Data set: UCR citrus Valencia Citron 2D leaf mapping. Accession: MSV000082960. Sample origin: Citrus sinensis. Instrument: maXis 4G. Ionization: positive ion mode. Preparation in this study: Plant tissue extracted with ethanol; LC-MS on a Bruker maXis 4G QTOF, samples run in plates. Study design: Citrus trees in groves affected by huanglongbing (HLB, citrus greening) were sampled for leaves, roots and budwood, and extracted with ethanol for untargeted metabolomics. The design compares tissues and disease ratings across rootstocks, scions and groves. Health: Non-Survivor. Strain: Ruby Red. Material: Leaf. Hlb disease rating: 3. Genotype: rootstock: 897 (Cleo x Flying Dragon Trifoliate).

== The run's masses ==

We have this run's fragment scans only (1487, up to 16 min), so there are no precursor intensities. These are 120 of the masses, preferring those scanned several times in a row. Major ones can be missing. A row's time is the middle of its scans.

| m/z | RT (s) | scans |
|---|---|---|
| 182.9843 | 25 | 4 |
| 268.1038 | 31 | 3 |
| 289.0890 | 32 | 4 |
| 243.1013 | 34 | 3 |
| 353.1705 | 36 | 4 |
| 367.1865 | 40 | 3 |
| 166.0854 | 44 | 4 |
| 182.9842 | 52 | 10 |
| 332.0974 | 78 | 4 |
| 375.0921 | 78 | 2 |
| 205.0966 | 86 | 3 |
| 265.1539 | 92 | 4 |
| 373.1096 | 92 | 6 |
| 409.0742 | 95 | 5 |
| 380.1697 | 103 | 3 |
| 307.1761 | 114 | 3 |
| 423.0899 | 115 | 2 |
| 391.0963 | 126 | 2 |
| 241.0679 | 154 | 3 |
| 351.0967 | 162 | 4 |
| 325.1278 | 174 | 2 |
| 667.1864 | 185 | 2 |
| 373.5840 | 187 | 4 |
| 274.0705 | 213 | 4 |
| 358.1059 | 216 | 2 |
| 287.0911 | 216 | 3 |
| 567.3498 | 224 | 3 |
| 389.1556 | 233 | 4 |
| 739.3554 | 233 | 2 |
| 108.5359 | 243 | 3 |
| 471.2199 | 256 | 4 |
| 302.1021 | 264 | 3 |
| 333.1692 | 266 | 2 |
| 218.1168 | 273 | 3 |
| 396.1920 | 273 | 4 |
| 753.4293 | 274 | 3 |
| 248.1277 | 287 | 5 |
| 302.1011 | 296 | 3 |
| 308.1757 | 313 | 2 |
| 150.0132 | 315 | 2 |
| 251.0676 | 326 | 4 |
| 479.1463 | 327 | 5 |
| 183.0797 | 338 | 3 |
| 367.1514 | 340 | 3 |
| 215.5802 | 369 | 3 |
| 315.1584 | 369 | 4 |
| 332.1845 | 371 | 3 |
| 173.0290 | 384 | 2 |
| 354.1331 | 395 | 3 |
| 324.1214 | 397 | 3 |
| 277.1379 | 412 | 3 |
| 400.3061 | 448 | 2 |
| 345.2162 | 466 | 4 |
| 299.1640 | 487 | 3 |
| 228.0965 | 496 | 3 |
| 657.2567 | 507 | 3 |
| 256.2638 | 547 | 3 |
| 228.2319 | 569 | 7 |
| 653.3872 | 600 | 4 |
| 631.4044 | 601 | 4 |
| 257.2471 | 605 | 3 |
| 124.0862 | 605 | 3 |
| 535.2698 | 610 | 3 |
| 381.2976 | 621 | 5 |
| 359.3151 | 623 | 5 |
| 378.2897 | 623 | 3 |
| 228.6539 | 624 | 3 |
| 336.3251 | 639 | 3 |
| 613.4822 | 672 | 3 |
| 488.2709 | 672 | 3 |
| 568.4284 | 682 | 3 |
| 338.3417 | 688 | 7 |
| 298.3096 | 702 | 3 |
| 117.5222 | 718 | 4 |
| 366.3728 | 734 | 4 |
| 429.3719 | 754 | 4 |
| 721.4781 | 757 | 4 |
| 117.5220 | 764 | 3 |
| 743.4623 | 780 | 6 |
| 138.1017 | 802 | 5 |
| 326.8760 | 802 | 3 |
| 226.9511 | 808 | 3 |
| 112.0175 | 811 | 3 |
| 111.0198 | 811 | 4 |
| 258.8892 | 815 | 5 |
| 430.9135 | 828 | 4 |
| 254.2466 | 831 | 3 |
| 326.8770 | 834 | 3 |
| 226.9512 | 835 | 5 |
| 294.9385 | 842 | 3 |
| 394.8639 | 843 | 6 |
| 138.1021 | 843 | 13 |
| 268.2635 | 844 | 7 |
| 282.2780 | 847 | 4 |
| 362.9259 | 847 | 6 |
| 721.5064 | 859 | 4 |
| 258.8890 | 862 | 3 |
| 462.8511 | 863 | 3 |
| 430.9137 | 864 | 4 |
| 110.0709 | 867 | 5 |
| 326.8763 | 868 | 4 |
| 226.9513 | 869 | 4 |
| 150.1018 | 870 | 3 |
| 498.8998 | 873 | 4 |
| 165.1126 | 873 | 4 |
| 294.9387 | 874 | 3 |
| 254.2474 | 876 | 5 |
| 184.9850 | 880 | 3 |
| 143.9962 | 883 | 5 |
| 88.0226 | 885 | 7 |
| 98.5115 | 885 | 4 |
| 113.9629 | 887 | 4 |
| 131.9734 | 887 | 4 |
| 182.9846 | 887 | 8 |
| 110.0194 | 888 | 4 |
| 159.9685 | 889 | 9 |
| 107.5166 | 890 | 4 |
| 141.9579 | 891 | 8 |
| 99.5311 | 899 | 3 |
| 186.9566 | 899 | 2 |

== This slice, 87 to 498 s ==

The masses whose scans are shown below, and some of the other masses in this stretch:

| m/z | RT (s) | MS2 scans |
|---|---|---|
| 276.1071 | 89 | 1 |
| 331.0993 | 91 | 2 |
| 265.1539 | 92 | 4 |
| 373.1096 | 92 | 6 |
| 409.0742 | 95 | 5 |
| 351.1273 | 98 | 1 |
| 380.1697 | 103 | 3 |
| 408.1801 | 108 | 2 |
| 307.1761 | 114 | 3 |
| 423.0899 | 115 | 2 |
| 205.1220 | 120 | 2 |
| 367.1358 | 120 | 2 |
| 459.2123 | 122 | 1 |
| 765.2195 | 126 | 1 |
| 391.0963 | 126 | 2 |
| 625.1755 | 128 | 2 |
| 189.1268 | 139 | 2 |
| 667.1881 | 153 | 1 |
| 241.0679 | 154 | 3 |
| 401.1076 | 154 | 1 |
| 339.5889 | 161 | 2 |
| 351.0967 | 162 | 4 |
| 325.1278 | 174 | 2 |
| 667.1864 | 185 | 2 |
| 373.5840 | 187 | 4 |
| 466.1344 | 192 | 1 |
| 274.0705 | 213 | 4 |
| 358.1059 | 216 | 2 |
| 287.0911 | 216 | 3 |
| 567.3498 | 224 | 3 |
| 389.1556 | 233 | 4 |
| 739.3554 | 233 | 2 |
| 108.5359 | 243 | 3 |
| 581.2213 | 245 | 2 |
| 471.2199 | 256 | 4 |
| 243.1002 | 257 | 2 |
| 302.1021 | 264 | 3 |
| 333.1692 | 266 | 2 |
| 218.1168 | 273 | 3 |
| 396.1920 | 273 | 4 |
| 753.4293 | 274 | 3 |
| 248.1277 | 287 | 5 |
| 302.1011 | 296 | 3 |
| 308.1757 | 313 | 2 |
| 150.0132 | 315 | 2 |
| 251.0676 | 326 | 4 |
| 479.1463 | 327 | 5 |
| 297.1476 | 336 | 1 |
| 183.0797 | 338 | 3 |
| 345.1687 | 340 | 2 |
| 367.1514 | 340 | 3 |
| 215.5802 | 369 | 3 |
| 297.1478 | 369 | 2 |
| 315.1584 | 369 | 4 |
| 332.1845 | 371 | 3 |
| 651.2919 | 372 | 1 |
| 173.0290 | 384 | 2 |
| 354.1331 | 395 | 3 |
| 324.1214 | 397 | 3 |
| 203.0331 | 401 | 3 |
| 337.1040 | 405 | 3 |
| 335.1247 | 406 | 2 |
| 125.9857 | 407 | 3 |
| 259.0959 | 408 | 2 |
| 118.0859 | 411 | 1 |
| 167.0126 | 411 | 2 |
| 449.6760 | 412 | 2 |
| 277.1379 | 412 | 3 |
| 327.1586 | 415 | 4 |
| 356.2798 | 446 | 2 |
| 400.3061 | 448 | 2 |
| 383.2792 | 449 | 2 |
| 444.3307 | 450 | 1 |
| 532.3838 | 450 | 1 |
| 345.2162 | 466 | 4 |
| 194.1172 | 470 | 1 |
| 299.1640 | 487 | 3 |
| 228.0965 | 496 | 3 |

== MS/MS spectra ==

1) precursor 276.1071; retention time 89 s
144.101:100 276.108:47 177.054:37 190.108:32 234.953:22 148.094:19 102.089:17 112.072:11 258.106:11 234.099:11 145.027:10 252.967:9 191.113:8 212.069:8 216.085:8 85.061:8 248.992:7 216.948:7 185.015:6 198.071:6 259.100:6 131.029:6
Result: C11H18NO7+; most likely C11H17NO7 as [M+H]+. No structure assigned. This scan alone may not settle the call.
Peaks:
276.108 = precursor
234.099 = C9H16NO6+ (loss of C2H2O)
216.085 = C9H14NO5+ (loss of C2H4O2)
190.108 = C8H16NO4+ (loss of C3H2O3)
177.054 = C10H9O3+
145.027 = C9H5O2+
144.101 = C7H14NO2+ (loss of C4H4O5)

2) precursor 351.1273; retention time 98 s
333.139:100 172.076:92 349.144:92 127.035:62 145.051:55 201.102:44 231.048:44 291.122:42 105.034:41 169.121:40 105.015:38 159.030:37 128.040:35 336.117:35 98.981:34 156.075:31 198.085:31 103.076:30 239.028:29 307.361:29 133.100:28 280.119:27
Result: Best ion formula, uncertain: C14H23O10+. This scan alone may not settle the call. Some main peaks are unassigned, so the spectrum may be mixed.

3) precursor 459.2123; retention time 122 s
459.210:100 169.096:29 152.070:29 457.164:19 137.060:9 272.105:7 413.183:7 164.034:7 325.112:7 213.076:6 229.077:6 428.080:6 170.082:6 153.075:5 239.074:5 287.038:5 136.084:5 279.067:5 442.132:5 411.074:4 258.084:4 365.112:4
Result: Best ion formula, uncertain: C24H31N2O7+. This ion alone may not settle the call.
Peaks:
459.210 = precursor
229.077 = C16H9N2+
213.076 = C10H13O5+
170.082 = C8H12NO3+
169.096 = C8H13N2O2+
164.034 = C8H6NO3+
152.070 = C8H10NO2+
137.060 = C8H9O2+

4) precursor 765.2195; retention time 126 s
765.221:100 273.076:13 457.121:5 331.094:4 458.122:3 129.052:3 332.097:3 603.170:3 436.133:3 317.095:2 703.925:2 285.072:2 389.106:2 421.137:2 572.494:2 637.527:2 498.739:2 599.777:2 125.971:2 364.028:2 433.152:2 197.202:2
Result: Best ion formula, uncertain: C33H42NaO19+.
Peaks:
765.221 = precursor
457.121 = C16H25O15+
421.137 = C17H25O12+
273.076 = C15H13O5+
129.052 = C4H10NaO3+
Chance of each structure for C33H42O19 [M+Na]+:
0.07 Troxerutin, CC1OC(OCC2OC(Oc3c(-c4ccc(OCCO)c(OCCO)c4)oc4cc(OCCO)cc(O)c4c3=O)C(O)C(O)C2O)C(O)C(O)C1O
0.04 CC1OC(OCC2OC(Oc3cc(O)c4c(c3)OC(c3ccc(OC5OC(CO)C(O)C(O)C5O)cc3)CC4=O)C(O)C(O)C2O)C(O)C(O)C1O
0.89 other

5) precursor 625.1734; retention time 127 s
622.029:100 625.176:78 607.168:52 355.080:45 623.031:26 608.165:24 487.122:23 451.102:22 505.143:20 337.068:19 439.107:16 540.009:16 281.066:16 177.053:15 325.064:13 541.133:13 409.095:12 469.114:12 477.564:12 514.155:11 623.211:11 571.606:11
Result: Best ion formula, uncertain: C28H33O16+.

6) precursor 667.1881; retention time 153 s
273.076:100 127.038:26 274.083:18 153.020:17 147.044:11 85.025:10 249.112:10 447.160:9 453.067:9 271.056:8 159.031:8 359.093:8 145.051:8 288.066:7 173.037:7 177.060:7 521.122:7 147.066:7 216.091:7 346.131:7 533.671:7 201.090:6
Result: C30H35O17+; most likely C30H34O17 as [M+H]+. No structure assigned.
Peaks:
453.067 = C19H17O13+
447.160 = C23H27O9+
359.093 = C22H15O5+
273.076 = C15H13O5+
249.112 = C14H17O4+
201.090 = C13H13O2+
147.066 = C6H11O4+
147.044 = C9H7O2+
127.038 = C6H7O3+
Chance of each structure for C30H34O17 [M+H]+:
0.38 6''-O-Malonylnaringin, CC1OC(OC2C(Oc3cc(O)c4c(c3)OC(c3ccc(O)cc3)CC4=O)OC(COC(=O)CC(=O)O)C(O)C2O)C(O)C(O)C1O
0.04 COC(=O)CC(=O)OCC1OC(OC2=Cc3c(O)cc(O)cc3OC2c2ccc(O)cc2)C(OC2OCC(O)C(O)C2O)C(O)C1O
0.03 CC1OC(Oc2cc(O)c3c(c2)OC(c2ccc(O)cc2)CC3=O)C(OC2OC(COC(=O)CC(=O)O)C(O)C(O)C2O)C(O)C1O (in silico)
0.55 other

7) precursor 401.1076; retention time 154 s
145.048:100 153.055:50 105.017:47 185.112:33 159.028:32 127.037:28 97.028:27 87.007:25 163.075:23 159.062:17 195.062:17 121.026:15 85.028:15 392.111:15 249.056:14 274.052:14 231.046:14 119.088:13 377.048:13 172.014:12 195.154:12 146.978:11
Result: Best ion formula, uncertain: C17H21O11+. Some main peaks are unassigned, so the spectrum may be mixed.

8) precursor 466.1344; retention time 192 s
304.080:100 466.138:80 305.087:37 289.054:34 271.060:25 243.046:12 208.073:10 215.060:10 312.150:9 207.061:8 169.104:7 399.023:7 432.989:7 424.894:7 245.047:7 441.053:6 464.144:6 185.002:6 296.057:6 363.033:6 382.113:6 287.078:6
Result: Best ion formula, uncertain: C21H24NO11+.
Peaks:
466.138 = precursor
382.113 = C17H20NO9+ (loss of C4H4O2)
363.033 = C16H11O10+ (loss of C5H13NO)
305.087 = C12H17O9+ (loss of C9H7NO2)
304.080 = C15H14NO6+ (loss of C6H10O5)
289.054 = C11H13O9+ (loss of C10H11NO2)
287.078 = C12H15O8+ (loss of C9H9NO3)
271.060 = C15H11O5+ (loss of C6H13NO6)

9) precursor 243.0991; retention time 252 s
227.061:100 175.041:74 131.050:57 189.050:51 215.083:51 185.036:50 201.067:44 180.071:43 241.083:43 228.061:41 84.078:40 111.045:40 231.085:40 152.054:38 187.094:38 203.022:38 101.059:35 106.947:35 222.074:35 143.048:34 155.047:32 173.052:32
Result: The ion is C15H15O3+. This scan alone may not settle the call.

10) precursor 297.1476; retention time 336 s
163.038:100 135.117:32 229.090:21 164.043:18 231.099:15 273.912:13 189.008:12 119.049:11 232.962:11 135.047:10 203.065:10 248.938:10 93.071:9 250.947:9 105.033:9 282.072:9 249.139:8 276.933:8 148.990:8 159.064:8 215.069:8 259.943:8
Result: Best ion formula, uncertain: C19H21O3+.
Peaks:
215.069 = C13H11O3+ (loss of C6H10)
163.038 = C9H7O3+ (loss of C10H14)
135.117 = C10H15+ (loss of C9H6O3)
119.049 = C8H7O+ (loss of C11H14O2)
105.033 = C7H5O+ (loss of C12H16O2)
93.071 = C7H9+

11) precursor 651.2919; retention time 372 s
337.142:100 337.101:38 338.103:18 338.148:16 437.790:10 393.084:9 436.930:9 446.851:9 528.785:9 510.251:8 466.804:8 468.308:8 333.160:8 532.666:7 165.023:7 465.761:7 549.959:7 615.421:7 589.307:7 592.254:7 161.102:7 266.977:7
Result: The ion is C38H44NaO8+. This scan alone may not settle the call.

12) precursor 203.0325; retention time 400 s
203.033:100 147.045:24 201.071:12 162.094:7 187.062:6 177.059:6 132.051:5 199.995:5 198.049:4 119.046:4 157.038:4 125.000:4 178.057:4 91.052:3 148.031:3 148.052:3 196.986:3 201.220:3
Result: The ion is C11H7O4+. This scan alone may not settle the call.

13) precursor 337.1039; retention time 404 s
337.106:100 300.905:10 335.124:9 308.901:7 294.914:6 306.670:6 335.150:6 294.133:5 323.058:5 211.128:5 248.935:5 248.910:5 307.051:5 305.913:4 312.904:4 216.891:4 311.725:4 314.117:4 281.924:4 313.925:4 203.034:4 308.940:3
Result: Best ion formula, uncertain: C18H18NaO5+. This scan alone may not settle the call.

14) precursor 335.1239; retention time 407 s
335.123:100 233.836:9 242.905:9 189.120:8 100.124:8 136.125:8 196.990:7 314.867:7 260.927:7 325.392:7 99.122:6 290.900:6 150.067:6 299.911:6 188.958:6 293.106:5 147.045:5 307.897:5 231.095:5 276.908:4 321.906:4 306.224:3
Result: The ion is C19H20NaO4+. This ion alone may not settle the call.

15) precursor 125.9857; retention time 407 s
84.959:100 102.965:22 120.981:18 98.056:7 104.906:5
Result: Reads as calcium adduct ion (CaC3H4NO2+).

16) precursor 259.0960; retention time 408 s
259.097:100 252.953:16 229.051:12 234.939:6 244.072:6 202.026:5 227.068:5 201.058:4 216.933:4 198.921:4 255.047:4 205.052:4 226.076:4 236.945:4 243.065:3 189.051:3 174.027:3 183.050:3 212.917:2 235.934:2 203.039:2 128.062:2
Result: Best ion formula, uncertain: C15H15O4+.

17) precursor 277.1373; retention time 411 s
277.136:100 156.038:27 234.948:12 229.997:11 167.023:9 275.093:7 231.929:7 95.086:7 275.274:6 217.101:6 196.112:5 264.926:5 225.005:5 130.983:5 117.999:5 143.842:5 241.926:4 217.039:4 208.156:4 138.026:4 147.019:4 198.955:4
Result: Low-mass fragments fit 95.086 C7H11+. No confident formula. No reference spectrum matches.

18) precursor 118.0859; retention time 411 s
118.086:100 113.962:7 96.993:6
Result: The ion is C5H12NO2+. This scan alone may not settle the call.

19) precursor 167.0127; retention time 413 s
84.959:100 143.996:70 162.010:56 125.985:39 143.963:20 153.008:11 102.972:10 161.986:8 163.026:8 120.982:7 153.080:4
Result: Likely inorganic or metal-containing ion.

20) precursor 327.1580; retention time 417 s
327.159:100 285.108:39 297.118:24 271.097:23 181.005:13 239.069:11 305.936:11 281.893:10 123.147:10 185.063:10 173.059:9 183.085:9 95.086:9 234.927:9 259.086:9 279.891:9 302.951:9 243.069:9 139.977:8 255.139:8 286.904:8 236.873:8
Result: The ion is C20H23O4+. This scan alone may not settle the call.

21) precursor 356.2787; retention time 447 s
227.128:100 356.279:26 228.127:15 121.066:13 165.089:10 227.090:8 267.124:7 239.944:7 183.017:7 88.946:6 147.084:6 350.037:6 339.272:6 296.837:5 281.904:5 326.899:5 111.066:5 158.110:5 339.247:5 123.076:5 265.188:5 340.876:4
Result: Best ion formula, uncertain: C20H38NO4+.
Peaks:
356.279 = precursor
227.128 = C12H19O4+ (loss of C8H19N)
165.089 = C10H13O2+
121.066 = C8H9O+

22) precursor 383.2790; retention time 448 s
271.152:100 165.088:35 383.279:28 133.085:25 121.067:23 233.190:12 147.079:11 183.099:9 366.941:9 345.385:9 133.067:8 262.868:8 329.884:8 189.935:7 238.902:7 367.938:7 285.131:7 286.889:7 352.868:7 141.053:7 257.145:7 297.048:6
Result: Best ion formula, uncertain: C22H39O5+.
Peaks:
383.279 = precursor
271.152 = C14H23O5+ (loss of C8H16)
233.190 = C16H25O+ (loss of C6H14O4)
141.053 = C7H9O3+

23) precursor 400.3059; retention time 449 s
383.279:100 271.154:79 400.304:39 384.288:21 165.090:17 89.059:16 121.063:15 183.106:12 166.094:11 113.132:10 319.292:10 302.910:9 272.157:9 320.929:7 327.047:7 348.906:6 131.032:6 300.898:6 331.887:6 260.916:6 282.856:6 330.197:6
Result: Tentatively Triton X-45(n=4), CC(C)(C)CC(C)(C)c1ccc(OCCOCCOCCOCCO)cc1 (C22H38O5, [M+NH4]+). Class: Benzene and substituted derivatives. This scan alone may not settle the call.
Peaks:
400.304 = precursor
383.279 = C22H39O5+ (loss of NH3)
271.154 = C14H23O5+ (loss of C8H19N)
165.090 = C10H13O2+
113.132 = C8H17+
Chance of each structure for C22H38O5 [M+NH4]+:
0.65 Triton X-45(n=4), CC(C)(C)CC(C)(C)c1ccc(OCCOCCOCCOCCO)cc1
0.35 other

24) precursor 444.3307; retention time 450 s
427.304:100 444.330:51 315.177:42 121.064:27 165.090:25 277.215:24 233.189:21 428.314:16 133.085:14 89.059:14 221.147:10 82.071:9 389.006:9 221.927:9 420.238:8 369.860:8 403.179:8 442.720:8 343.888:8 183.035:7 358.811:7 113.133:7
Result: Best ion formula, uncertain: C24H46NO6+.
Peaks:
444.330 = precursor
427.304 = C24H43O6+ (loss of NH3)
315.177 = C16H27O6+ (loss of C8H19N)
233.189 = C16H25O+
165.090 = C10H13O2+
121.064 = C8H9O+
113.133 = C8H17+
Chance of each structure for C24H42O6 [M+NH4]+:
0.14 CCCCCC(C)(C)c1ccc(OCCOCCOCCOCCOCCO)cc1
0.08 CCCCCCCCc1ccc(OCCOCCOCCOCCOCCO)cc1
0.78 other

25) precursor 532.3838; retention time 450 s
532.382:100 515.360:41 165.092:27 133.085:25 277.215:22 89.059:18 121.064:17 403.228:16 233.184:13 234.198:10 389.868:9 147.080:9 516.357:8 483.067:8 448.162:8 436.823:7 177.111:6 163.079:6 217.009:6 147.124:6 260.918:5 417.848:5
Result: Best ion formula, uncertain: C28H54NO8+.
Peaks:
532.382 = precursor
516.357 = C27H50NO8+ (loss of CH4)
515.360 = C28H51O8+ (loss of NH3)
277.215 = C18H29O2+
165.092 = C10H13O2+
147.080 = C10H11O+
121.064 = C8H9O+
Chance of each structure for C28H50O8 [M+NH4]+:
0.14 CCCCCCCCc1ccc(OCCOCCOCCOCCOCCOCCOCCO)cc1
0.04 CCCCCCCCOCCOCCOCCOCCOCCOCCOCCOc1ccccc1
0.82 other

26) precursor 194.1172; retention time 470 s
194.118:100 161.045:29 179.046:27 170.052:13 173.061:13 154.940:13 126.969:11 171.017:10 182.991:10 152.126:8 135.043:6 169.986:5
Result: Best ion formula, uncertain: C11H16NO2+.

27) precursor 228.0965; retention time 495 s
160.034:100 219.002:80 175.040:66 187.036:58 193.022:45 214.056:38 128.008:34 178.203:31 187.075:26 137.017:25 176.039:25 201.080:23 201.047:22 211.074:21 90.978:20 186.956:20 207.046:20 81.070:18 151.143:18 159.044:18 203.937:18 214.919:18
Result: Neutral losses: C5H8 to 160.034. No confident formula. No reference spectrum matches.

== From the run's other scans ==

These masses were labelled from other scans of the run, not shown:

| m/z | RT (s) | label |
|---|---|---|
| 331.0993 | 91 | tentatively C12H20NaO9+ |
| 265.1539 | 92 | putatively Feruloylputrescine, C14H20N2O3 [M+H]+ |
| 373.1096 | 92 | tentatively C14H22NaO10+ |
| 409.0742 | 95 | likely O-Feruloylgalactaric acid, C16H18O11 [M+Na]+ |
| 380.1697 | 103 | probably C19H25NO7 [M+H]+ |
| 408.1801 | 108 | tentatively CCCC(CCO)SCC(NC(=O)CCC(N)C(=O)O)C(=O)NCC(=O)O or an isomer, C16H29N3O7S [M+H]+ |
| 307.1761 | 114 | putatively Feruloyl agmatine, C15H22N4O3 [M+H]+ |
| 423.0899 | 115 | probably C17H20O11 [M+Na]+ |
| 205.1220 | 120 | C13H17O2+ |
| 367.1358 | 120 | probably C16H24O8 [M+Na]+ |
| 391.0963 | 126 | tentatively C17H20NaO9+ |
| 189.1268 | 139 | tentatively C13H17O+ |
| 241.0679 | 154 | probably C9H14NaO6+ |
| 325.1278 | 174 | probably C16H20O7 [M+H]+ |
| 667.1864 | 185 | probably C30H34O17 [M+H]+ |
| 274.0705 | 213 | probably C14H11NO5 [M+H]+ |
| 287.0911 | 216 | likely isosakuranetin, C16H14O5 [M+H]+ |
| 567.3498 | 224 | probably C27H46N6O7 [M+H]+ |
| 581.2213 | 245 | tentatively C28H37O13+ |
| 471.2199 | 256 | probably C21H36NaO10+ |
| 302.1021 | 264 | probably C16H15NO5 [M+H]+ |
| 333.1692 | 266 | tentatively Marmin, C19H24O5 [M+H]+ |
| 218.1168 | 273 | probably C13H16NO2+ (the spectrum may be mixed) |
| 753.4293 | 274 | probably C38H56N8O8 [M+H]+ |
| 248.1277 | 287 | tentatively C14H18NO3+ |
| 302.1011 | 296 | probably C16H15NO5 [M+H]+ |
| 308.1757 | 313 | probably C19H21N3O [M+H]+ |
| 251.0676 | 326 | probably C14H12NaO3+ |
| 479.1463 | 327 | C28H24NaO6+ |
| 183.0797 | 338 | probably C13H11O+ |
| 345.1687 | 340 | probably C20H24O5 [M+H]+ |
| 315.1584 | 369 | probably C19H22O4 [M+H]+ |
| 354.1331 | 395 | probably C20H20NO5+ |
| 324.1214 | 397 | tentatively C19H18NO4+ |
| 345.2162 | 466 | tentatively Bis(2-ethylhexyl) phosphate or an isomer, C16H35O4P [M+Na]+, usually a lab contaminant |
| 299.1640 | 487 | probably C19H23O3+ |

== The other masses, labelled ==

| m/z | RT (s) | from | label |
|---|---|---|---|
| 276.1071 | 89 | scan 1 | probably C11H17NO7 [M+H]+ |
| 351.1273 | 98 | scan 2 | tentatively C14H23O10+ (the spectrum may be mixed) |
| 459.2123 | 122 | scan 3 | tentatively C24H31N2O7+ |
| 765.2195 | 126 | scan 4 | tentatively C33H42NaO19+ |
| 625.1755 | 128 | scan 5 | tentatively C28H33O16+ |
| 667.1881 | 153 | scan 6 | probably C30H34O17 [M+H]+ |
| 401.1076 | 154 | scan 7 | tentatively C17H21O11+ (the spectrum may be mixed) |
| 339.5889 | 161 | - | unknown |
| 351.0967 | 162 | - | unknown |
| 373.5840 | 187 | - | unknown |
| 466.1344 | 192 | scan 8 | tentatively C21H24NO11+ |
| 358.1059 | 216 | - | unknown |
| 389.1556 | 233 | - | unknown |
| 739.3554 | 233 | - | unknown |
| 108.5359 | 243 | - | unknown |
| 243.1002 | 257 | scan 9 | probably C15H15O3+ |
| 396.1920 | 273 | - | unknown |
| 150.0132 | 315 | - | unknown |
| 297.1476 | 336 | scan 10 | tentatively C19H21O3+ |
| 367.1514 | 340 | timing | probably [M+Na]+ of the molecule that gives 345.1687 (C20H24O5) |
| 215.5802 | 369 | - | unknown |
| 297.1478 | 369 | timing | probably [M+H-H2O]+ of the molecule that gives 315.1584 (C19H22O4) |
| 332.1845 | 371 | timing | probably [M+NH4]+ of the molecule that gives 315.1584 (C19H22O4) |
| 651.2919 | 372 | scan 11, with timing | probably [2M+Na]+ of the molecule that gives 315.1584 (C19H22O4) |
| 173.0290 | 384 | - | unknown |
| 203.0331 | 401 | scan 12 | probably C11H7O4+ |
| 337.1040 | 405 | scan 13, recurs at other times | tentatively C18H18NaO5+ (perhaps background, or a peak's tail) |
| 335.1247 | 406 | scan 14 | probably C19H20NaO4+ |
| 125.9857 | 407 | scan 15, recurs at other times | probably a calcium adduct ion (perhaps background, or a peak's tail) |
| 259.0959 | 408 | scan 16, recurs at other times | tentatively C15H15O4+ (perhaps background, or a peak's tail) |
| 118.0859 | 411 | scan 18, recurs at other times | probably C5H12NO2+ (perhaps background, or a peak's tail) |
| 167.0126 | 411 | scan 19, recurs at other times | probably an inorganic or metal-containing ion (perhaps background, or a peak's tail) |
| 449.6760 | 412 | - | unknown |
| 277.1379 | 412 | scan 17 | unknown |
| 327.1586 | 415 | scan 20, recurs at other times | probably C20H23O4+ (perhaps background, or a peak's tail) |
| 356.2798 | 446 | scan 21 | tentatively C20H38NO4+ |
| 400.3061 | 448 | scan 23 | tentatively Triton X-45(n=4), C22H38O5 [M+NH4]+, usually a lab contaminant |
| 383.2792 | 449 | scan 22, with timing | probably [M+H]+ of the molecule that gives 400.3061 (tentatively Triton X-45(n=4)), usually a lab contaminant |
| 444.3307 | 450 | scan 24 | tentatively C24H46NO6+ |
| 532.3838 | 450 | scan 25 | tentatively C28H54NO8+ |
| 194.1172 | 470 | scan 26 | tentatively C11H16NO2+ |
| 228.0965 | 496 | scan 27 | unknown |

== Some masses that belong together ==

- At 340 s, 2 masses probably come from one molecule, C20H24O5: 345.1687 [M+H]+ and 367.1514 [M+Na]+.
- At 369 s, 4 masses probably come from one molecule, C19H22O4: 315.1584 [M+H]+, 332.1845 [M+NH4]+, 297.1478 [M+H-H2O]+ and 651.2919 [2M+Na]+.
- At 448 s, 2 masses probably come from one molecule, tentatively Triton X-45(n=4) (C22H38O5), usually a lab contaminant: 400.3061 [M+NH4]+ and 383.2792 [M+H]+.